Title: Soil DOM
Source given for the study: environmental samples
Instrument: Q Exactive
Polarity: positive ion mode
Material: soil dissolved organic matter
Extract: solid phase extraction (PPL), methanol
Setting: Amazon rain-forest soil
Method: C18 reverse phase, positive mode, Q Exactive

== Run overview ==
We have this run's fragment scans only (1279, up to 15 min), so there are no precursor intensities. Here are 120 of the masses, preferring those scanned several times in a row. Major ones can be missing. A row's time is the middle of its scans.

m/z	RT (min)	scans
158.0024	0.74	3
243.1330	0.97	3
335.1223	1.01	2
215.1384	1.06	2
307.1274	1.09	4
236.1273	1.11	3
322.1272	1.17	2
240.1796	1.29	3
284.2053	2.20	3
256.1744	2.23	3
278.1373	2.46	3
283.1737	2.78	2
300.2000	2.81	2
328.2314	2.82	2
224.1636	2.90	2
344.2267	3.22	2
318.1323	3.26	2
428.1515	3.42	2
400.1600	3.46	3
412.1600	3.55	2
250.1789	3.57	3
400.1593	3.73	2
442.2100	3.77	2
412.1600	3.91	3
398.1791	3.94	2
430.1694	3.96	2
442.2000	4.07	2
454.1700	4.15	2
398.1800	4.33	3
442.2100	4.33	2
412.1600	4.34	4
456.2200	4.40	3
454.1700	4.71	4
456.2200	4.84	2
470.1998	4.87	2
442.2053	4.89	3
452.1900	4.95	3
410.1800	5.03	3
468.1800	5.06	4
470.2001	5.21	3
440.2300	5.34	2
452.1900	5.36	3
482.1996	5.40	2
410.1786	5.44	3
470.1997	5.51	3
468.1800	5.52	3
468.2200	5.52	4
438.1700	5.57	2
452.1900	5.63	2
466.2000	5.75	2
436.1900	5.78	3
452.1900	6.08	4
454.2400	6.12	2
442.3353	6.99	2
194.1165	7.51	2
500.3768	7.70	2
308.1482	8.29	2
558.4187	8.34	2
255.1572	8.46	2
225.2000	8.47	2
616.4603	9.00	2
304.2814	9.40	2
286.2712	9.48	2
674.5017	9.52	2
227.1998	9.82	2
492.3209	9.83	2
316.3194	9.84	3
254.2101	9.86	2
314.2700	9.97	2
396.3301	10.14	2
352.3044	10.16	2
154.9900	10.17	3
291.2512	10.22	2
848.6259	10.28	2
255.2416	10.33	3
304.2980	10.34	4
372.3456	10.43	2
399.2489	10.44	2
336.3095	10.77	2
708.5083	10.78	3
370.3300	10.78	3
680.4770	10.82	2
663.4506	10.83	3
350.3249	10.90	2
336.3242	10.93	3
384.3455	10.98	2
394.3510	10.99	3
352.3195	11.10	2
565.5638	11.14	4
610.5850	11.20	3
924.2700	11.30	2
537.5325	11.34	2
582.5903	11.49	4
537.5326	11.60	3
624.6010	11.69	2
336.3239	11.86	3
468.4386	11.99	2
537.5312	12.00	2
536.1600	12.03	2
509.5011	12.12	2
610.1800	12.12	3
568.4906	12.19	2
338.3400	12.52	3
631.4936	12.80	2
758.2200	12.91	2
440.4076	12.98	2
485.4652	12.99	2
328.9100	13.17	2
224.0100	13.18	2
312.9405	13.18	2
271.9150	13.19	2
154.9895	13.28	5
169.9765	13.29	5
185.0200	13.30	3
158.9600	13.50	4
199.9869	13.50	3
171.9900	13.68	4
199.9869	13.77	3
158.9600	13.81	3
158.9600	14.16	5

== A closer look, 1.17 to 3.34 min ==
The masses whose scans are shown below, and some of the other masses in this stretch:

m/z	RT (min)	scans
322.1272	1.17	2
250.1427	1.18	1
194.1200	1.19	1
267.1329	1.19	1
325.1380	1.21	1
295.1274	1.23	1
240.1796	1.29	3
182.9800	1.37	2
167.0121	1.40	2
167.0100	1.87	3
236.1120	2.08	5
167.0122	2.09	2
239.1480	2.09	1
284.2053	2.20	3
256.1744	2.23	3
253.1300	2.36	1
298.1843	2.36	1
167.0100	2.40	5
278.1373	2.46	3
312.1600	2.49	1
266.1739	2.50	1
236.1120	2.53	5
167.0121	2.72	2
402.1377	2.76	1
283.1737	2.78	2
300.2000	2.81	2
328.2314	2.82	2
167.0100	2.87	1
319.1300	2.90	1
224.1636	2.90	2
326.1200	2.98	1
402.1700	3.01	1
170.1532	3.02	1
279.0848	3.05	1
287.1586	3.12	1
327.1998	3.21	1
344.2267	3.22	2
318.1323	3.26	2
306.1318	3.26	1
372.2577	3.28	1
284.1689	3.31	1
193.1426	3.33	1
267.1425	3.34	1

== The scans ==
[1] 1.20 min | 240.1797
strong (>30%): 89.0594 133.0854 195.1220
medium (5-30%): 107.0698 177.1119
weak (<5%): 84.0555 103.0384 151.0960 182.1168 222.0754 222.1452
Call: C10H26NO5+; most likely C10H22O5 as [M+NH4]+. No structure assigned. Class: Organooxygen compounds.
Assigned peaks: 89.0594: C4H9O2+ | 107.0698: C4H11O3+ | 151.0960: C6H15O4+ loss of C4H11NO | 177.1119: C8H17O4+ | 195.1220: C8H19O5+ loss of C2H7N
Ranked candidates for C10H22O5 [M+NH4]+: 3,6,9,12-Tetraoxatetradecan-1-ol, CCOCCOCCOCCOCCO (43%) | other (57%)

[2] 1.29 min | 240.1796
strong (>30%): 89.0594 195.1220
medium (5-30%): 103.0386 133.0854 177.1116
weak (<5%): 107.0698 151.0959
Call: C10H26NO5+; most likely C10H22O5 as [M+NH4]+. No structure assigned.
Assigned peaks: 89.0594: C4H9O2+ | 103.0386: C4H7O3+ | 107.0698: C4H11O3+ | 151.0959: C6H15O4+ loss of C4H11NO | 177.1116: C8H17O4+ | 195.1220: C8H19O5+ loss of C2H7N
Ranked candidates for C10H22O5 [M+NH4]+: 3,6,9,12-Tetraoxatetradecan-1-ol, CCOCCOCCOCCOCCO (43%) | other (57%)

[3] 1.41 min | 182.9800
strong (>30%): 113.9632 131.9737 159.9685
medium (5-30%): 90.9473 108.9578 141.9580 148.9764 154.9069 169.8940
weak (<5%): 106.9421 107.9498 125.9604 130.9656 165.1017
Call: Reads as inorganic or metal-containing ion.

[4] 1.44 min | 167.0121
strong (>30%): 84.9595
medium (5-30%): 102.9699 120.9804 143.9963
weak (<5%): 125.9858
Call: Reads as inorganic or metal-containing ion.

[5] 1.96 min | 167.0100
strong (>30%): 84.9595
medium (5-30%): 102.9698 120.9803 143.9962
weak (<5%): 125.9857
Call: Likely calcium adduct ion: CaC3H8N2O2Na+.

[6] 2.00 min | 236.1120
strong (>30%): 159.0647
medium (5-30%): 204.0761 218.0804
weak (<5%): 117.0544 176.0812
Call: Likely triacetin, CC(=O)OCC(COC(C)=O)OC(C)=O (C9H14O6, [M+NH4]+).
Assigned peaks: 159.0647: C7H11O4+ loss of C2H7NO2
Ranked candidates for C9H14O6 [M+NH4]+: triacetin, CC(=O)OCC(COC(C)=O)OC(C)=O (80%) | 1,1-diacetyloxypropan-2-yl acetate, CC(=O)OC(C)C(OC(C)=O)OC(C)=O (4%) | other (16%)

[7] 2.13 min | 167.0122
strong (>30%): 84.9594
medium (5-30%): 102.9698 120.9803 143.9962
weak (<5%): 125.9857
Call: Reads as inorganic or metal-containing ion.

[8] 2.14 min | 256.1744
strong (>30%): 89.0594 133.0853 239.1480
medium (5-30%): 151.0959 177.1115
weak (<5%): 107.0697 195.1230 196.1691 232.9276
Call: pentaethylene glycol, OCCOCCOCCOCCOCCO; C10H22O6, [M+NH4]+. No standard was run. Class: Organooxygen compounds.
Assigned peaks: 89.0594: C4H9O2+ (*CCOCCO) | 133.0853: C6H13O3+ (*CCOCCOCCO) | 151.0959: C6H15O4+ (*OCCOCCOCCO) | 177.1115: C8H17O4+ (*CCOCCOCCOCCO) | 239.1480: C10H23O6+ loss of NH3
Ranked candidates for C10H22O6 [M+NH4]+: pentaethylene glycol, OCCOCCOCCOCCOCCO (91%) | other (9%)

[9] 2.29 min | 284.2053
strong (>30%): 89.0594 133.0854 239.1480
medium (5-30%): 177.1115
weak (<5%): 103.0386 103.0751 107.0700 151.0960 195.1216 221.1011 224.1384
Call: Tentatively 3,6,9,12,15-Pentaoxaheptadecan-1-ol, CCOCCOCCOCCOCCOCCO (C12H26O6, [M+NH4]+). Class: Organooxygen compounds.
Assigned peaks: 89.0594: C4H9O2+ | 103.0386: C4H7O3+ | 133.0854: C6H13O3+ | 151.0960: C6H15O4+ | 239.1480: C10H23O6+ loss of C2H7N
Ranked candidates for C12H26O6 [M+NH4]+: 3,6,9,12,15-Pentaoxaheptadecan-1-ol, CCOCCOCCOCCOCCOCCO (54%) | other (46%)

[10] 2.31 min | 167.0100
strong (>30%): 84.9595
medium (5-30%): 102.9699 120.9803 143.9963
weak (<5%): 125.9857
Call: Likely calcium adduct ion: CaC3H8N2O2Na+.

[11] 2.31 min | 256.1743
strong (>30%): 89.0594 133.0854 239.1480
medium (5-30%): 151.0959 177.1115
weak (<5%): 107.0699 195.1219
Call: pentaethylene glycol, OCCOCCOCCOCCOCCO; C10H22O6, [M+NH4]+. No standard was run. Class: Organooxygen compounds.
Assigned peaks: 89.0594: C4H9O2+ (*CCOCCO) | 133.0854: C6H13O3+ (*CCOCCOCCO) | 151.0959: C6H15O4+ (*OCCOCCOCCO) | 177.1115: C8H17O4+ (*CCOCCOCCOCCO) | 195.1219: C8H19O5+ (*OCCOCCOCCOCCO) | 239.1480: C10H23O6+ loss of NH3
Ranked candidates for C10H22O6 [M+NH4]+: pentaethylene glycol, OCCOCCOCCOCCOCCO (91%) | other (9%)

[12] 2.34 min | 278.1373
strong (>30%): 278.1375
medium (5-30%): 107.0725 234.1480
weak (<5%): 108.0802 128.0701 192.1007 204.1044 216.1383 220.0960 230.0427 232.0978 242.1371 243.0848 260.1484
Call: Ion formula C15H20NO4+; adduct and structure open.
Assigned peaks: 107.0725: C7H9N+• | 128.0701: C6H10NO2+ | 192.1007: C11H14NO2+ loss of C4H6O2 | 234.1480: C14H20NO2+ loss of CO2 | 278.1375: C15H20NO4+ (precursor)

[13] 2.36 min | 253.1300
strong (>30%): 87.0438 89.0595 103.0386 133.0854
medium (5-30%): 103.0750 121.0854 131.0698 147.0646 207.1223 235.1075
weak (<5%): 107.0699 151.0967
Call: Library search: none. Formula: undetermined. Small ions: 133.0854 C6H13O3+, 131.0698 C6H11O3+, 121.0854 C5H13O3+, 103.0750 C5H11O2+, 103.0386 C4H7O3+, 89.0595 C4H9O2+, 87.0438 C4H7O2+.

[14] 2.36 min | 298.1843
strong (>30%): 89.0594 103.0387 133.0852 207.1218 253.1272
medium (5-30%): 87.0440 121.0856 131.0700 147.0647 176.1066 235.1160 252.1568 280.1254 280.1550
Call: C12H28NO7+; most likely C12H24O7 as [M+NH4]+. No structure assigned. Class: Carboxylic acids and derivatives.
Assigned peaks: 87.0440: C4H7O2+ | 89.0594: C4H9O2+ | 103.0387: C4H7O3+ | 121.0856: C5H13O3+ | 131.0700: C6H11O3+ | 133.0852: C6H13O3+ | 147.0647: C6H11O4+ | 207.1218: C9H19O5+ loss of C3H9NO2 | 235.1160: C10H19O6+ | 253.1272: C10H21O7+ loss of C2H7N
Ranked candidates for C12H24O7 [M+NH4]+: CCOC(=O)COCCOCCOCCOCCO (48%) | other (52%)

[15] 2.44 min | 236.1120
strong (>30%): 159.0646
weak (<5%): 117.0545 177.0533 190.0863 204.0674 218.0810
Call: triacetin, CC(=O)OCC(COC(C)=O)OC(C)=O; C9H14O6, [M+NH4]+. No standard was run.
Assigned peaks: 117.0545: C5H9O3+ | 159.0646: C7H11O4+ loss of C2H7NO2
Ranked candidates for C9H14O6 [M+NH4]+: triacetin, CC(=O)OCC(COC(C)=O)OC(C)=O (90%) | other (10%)

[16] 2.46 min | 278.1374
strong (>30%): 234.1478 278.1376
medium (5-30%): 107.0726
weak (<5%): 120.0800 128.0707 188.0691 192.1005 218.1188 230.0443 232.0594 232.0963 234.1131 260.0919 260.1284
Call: Ion formula C15H20NO4+; adduct and structure open.
Assigned peaks: 107.0726: C7H9N+• | 234.1478: C14H20NO2+ loss of CO2 | 278.1376: C15H20NO4+ (precursor)

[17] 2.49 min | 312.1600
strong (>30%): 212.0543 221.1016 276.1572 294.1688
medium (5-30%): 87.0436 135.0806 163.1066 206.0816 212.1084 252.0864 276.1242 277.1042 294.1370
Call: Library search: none. Formula: undetermined. Small ions: 87.0436 C4H7O2+.

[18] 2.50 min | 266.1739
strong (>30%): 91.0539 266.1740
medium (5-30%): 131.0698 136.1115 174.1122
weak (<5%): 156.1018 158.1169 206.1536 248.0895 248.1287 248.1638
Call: Ion formula C15H24NO3+; adduct and structure open.
Assigned peaks: 91.0539: C7H7+ | 131.0698: C6H11O3+ | 136.1115: C9H14N+ | 156.1018: C8H14NO2+ | 158.1169: C8H16NO2+ | 174.1122: C8H16NO3+ loss of C7H8 | 248.1638: C15H22NO2+ loss of H2O | 266.1740: C15H24NO3+ (precursor)

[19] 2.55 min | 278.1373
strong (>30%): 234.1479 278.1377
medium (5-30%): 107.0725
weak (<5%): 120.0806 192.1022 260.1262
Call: Ion formula C15H20NO4+; adduct and structure open.
Assigned peaks: 107.0725: C7H9N+• | 120.0806: C8H10N+ | 234.1479: C14H20NO2+ loss of CO2 | 278.1377: C15H20NO4+ (precursor)

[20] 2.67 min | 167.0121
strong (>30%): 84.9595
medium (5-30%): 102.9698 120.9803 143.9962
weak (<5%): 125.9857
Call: Reads as inorganic or metal-containing ion.

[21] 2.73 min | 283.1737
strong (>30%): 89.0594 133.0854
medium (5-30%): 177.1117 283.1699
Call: Hexaethylene glycol, C12H26O7, [M+H]+, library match (level 2). SMILES OCCOCCOCCOCCOCCOCCO.
Assigned peaks: 89.0594: C4H9O2+ (*CCOCCO) | 133.0854: C6H13O3+ (*CCOCCOCCO) | 177.1117: C8H17O4+ (*CCOCCOCCOCCO)

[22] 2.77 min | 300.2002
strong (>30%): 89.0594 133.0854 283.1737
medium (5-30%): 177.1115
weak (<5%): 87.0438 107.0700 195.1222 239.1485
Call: Comes out with scan 21, and together they fit one molecule, C12H26O7, as [M+H]+ there and [M+NH4]+ here. Hexaethylene glycol, OCCOCCOCCOCCOCCOCCO; C12H26O7, [M+NH4]+. No standard was run. Class: Organooxygen compounds.
Assigned peaks: 89.0594: C4H9O2+ (*CCOCCO) | 133.0854: C6H13O3+ (*CCOCCOCCO) | 283.1737: C12H27O7+ loss of NH3
Ranked candidates for C12H26O7 [M+NH4]+: Hexaethylene glycol, OCCOCCOCCOCCOCCOCCO (95%) | other (5%)

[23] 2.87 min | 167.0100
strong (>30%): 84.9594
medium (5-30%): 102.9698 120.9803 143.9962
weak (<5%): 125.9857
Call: Likely calcium adduct ion: CaC3H8N2O2Na+.

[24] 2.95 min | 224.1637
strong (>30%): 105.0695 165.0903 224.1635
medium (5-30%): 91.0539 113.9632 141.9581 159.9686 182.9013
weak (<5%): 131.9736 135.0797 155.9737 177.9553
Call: Ion formula C13H22NO2+; adduct and structure open.
Assigned peaks: 91.0539: C7H7+ | 105.0695: C8H9+ | 165.0903: C10H13O2+ loss of C3H9N | 224.1635: C13H22NO2+ (precursor)

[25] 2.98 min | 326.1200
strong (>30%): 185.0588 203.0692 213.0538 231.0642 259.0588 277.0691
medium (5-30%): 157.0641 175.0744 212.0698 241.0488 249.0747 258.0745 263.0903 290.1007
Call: Tentative composition C13H21NNaO7+. This ion alone may not settle the call.
Assigned peaks: 157.0641: C11H9O+ | 175.0744: C11H11O2+ | 185.0588: C12H9O2+ | 203.0692: C12H11O3+ | 231.0642: C13H11O4+ | 249.0747: C13H13O5+

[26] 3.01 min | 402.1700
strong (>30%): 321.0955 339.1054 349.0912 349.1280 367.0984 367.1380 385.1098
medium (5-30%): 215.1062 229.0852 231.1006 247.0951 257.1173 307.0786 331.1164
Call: Likely calcium adduct ion: CaC18H33NO4Cl+.

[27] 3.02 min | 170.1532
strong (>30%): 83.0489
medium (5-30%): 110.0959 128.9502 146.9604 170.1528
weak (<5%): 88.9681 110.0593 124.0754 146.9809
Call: Ion formula C10H20NO+; adduct and structure open.
Assigned peaks: 83.0489: C5H7O+ loss of C5H13N | 110.0959: C7H12N+ loss of C3H8O | 170.1528: C10H20NO+ (precursor)

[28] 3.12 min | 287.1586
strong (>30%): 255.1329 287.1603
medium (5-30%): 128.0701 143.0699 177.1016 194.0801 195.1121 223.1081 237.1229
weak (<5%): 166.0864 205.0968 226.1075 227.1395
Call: Tentative composition C13H23N2O5+.
Assigned peaks: 128.0701: C6H10NO2+ | 143.0699: C7H11O3+ | 166.0864: C9H12NO2+ | 177.1016: C10H13N2O+ | 194.0801: C10H12NO3+ | 195.1121: C10H15N2O2+ loss of C3H8O3 | 205.0968: C11H13N2O2+ | 237.1229: C12H17N2O3+ | 255.1329: C12H19N2O4+ loss of CH4O | 287.1603: C13H23N2O5+ (precursor)

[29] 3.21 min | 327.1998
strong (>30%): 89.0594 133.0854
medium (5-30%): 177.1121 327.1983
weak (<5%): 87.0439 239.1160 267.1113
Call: heptaethylene glycol, OCCOCCOCCOCCOCCOCCOCCO; C14H30O8, [M+H]+. No standard was run. Class: Organooxygen compounds.
Assigned peaks: 87.0439: C4H7O2+ | 89.0594: C4H9O2+ (*CCOCCO) | 133.0854: C6H13O3+ (*CCOCCOCCO) | 177.1121: C8H17O4+ (*CCOCCOCCOCCO) | 327.1983: C14H31O8+ (precursor)
Ranked candidates for C14H30O8 [M+H]+: heptaethylene glycol, OCCOCCOCCOCCOCCOCCOCCO (97%) | other (3%)

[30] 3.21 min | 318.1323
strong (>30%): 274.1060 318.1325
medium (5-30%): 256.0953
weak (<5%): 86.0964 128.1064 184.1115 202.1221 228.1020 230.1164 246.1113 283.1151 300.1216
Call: C17H20NO5+; most likely C17H19NO5 as [M+H]+. No structure assigned.
Assigned peaks: 128.1064: C7H14NO+ | 184.1115: C13H14N+ | 256.0953: C15H14NO3+ loss of C2H6O2 | 274.1060: C15H16NO4+ loss of C2H4O | 318.1325: C17H20NO5+ (precursor)

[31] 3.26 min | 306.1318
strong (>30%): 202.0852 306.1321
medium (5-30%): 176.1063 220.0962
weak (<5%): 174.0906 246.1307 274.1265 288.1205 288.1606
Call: Tentative composition C16H20NO5+.
Assigned peaks: 174.0906: C11H12NO+ | 176.1063: C11H14NO+ | 202.0852: C12H12NO2+ | 220.0962: C12H14NO3+ loss of C4H6O2 | 306.1321: C16H20NO5+ (precursor)

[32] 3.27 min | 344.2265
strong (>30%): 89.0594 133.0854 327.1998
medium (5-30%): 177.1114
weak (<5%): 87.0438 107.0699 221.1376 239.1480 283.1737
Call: Comes out with scan 29, and together they fit one molecule, C14H30O8, as [M+H]+ there and [M+NH4]+ here. heptaethylene glycol, OCCOCCOCCOCCOCCOCCOCCO; C14H30O8, [M+NH4]+. No standard was run. Class: Organooxygen compounds.
Assigned peaks: 89.0594: C4H9O2+ (*CCOCCO) | 133.0854: C6H13O3+ (*CCOCCOCCO) | 177.1114: C8H17O4+ (*CCOCCOCCOCCO) | 239.1480: C10H23O6+ (*OCCOCCOCCOCCOCCO) | 327.1998: C14H31O8+ loss of NH3
Ranked candidates for C14H30O8 [M+NH4]+: heptaethylene glycol, OCCOCCOCCOCCOCCOCCOCCO (96%) | other (4%)

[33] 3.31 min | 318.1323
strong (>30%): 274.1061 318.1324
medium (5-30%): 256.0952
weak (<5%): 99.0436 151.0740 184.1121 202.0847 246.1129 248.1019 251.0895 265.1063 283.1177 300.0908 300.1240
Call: C17H20NO5+; most likely C17H19NO5 as [M+H]+. No structure assigned.
Assigned peaks: 202.0847: C12H12NO2+ | 256.0952: C15H14NO3+ loss of C2H6O2 | 265.1063: C14H17O5+ loss of C3H3N | 274.1061: C15H16NO4+ loss of C2H4O | 318.1324: C17H20NO5+ (precursor)

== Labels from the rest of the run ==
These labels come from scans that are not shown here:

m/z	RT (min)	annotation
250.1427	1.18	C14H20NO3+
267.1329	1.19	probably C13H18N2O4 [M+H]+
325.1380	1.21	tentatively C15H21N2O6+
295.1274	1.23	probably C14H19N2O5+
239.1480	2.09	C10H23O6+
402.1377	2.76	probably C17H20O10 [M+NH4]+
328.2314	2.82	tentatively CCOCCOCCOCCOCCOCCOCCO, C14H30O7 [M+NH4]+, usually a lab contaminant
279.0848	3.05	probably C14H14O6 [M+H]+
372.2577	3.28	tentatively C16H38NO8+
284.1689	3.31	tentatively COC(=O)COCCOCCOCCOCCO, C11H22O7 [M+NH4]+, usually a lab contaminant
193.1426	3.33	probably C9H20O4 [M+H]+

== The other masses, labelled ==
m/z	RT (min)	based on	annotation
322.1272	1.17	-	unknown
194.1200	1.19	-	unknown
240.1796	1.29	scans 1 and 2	probably C10H22O5 [M+NH4]+
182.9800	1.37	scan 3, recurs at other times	probably an inorganic or metal-containing ion (perhaps background, or a peak's tail)
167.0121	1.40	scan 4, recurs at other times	probably an inorganic or metal-containing ion (perhaps background, or a peak's tail)
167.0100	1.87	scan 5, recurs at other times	probably a calcium adduct ion (perhaps background, or a peak's tail)
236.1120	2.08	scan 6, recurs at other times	likely triacetin, C9H14O6 [M+NH4]+ (perhaps background, or a peak's tail)
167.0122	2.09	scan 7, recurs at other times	probably an inorganic or metal-containing ion (perhaps background, or a peak's tail)
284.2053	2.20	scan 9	tentatively 3,6,9,12,15-Pentaoxaheptadecan-1-ol, C12H26O6 [M+NH4]+, usually a lab contaminant
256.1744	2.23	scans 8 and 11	pentaethylene glycol, C10H22O6 [M+NH4]+, usually a lab contaminant
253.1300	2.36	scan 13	unknown
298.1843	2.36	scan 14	probably C12H24O7 [M+NH4]+
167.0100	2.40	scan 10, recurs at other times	probably a calcium adduct ion (perhaps background, or a peak's tail)
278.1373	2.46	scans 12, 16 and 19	C15H20NO4+
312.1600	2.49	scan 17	unknown
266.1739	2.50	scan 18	C15H24NO3+
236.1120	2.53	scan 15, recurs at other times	triacetin, C9H14O6 [M+NH4]+ (perhaps background, or a peak's tail)
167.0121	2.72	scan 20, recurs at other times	probably an inorganic or metal-containing ion (perhaps background, or a peak's tail)
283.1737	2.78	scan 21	putatively Hexaethylene glycol, C12H26O7 [M+H]+, usually a lab contaminant
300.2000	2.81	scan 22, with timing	probably [M+NH4]+ of the molecule that gives 283.1737 (putatively Hexaethylene glycol), usually a lab contaminant
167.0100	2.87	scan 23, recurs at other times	probably a calcium adduct ion (perhaps background, or a peak's tail)
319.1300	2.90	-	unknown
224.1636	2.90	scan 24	C13H22NO2+
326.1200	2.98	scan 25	tentatively C13H21NNaO7+
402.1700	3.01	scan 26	probably a calcium adduct ion
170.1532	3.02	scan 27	C10H20NO+
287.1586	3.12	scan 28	tentatively C13H23N2O5+
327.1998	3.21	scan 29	heptaethylene glycol, C14H30O8 [M+H]+, usually a lab contaminant
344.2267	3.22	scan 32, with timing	probably [M+NH4]+ of the molecule that gives 327.1998 (heptaethylene glycol), usually a lab contaminant
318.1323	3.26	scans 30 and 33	probably C17H19NO5 [M+H]+
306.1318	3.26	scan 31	tentatively C16H20NO5+
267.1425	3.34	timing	probably [M+H]+ of the molecule that gives 284.1689 (tentatively COC(=O)COCCOCCOCCOCCO), usually a lab contaminant

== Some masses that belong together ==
- At 2.78 min, 2 masses probably come from one molecule, putatively Hexaethylene glycol (C12H26O7), usually a lab contaminant: 283.1737 [M+H]+ and 300.2000 [M+NH4]+.
- At 3.21 min, 2 masses probably come from one molecule, heptaethylene glycol (C14H30O8), usually a lab contaminant: 327.1998 [M+H]+ and 344.2267 [M+NH4]+.
- At 3.31 min, 2 masses probably come from one molecule, tentatively COC(=O)COCCOCCOCCOCCO (C11H22O7), usually a lab contaminant: 284.1689 [M+NH4]+ and 267.1425 [M+H]+.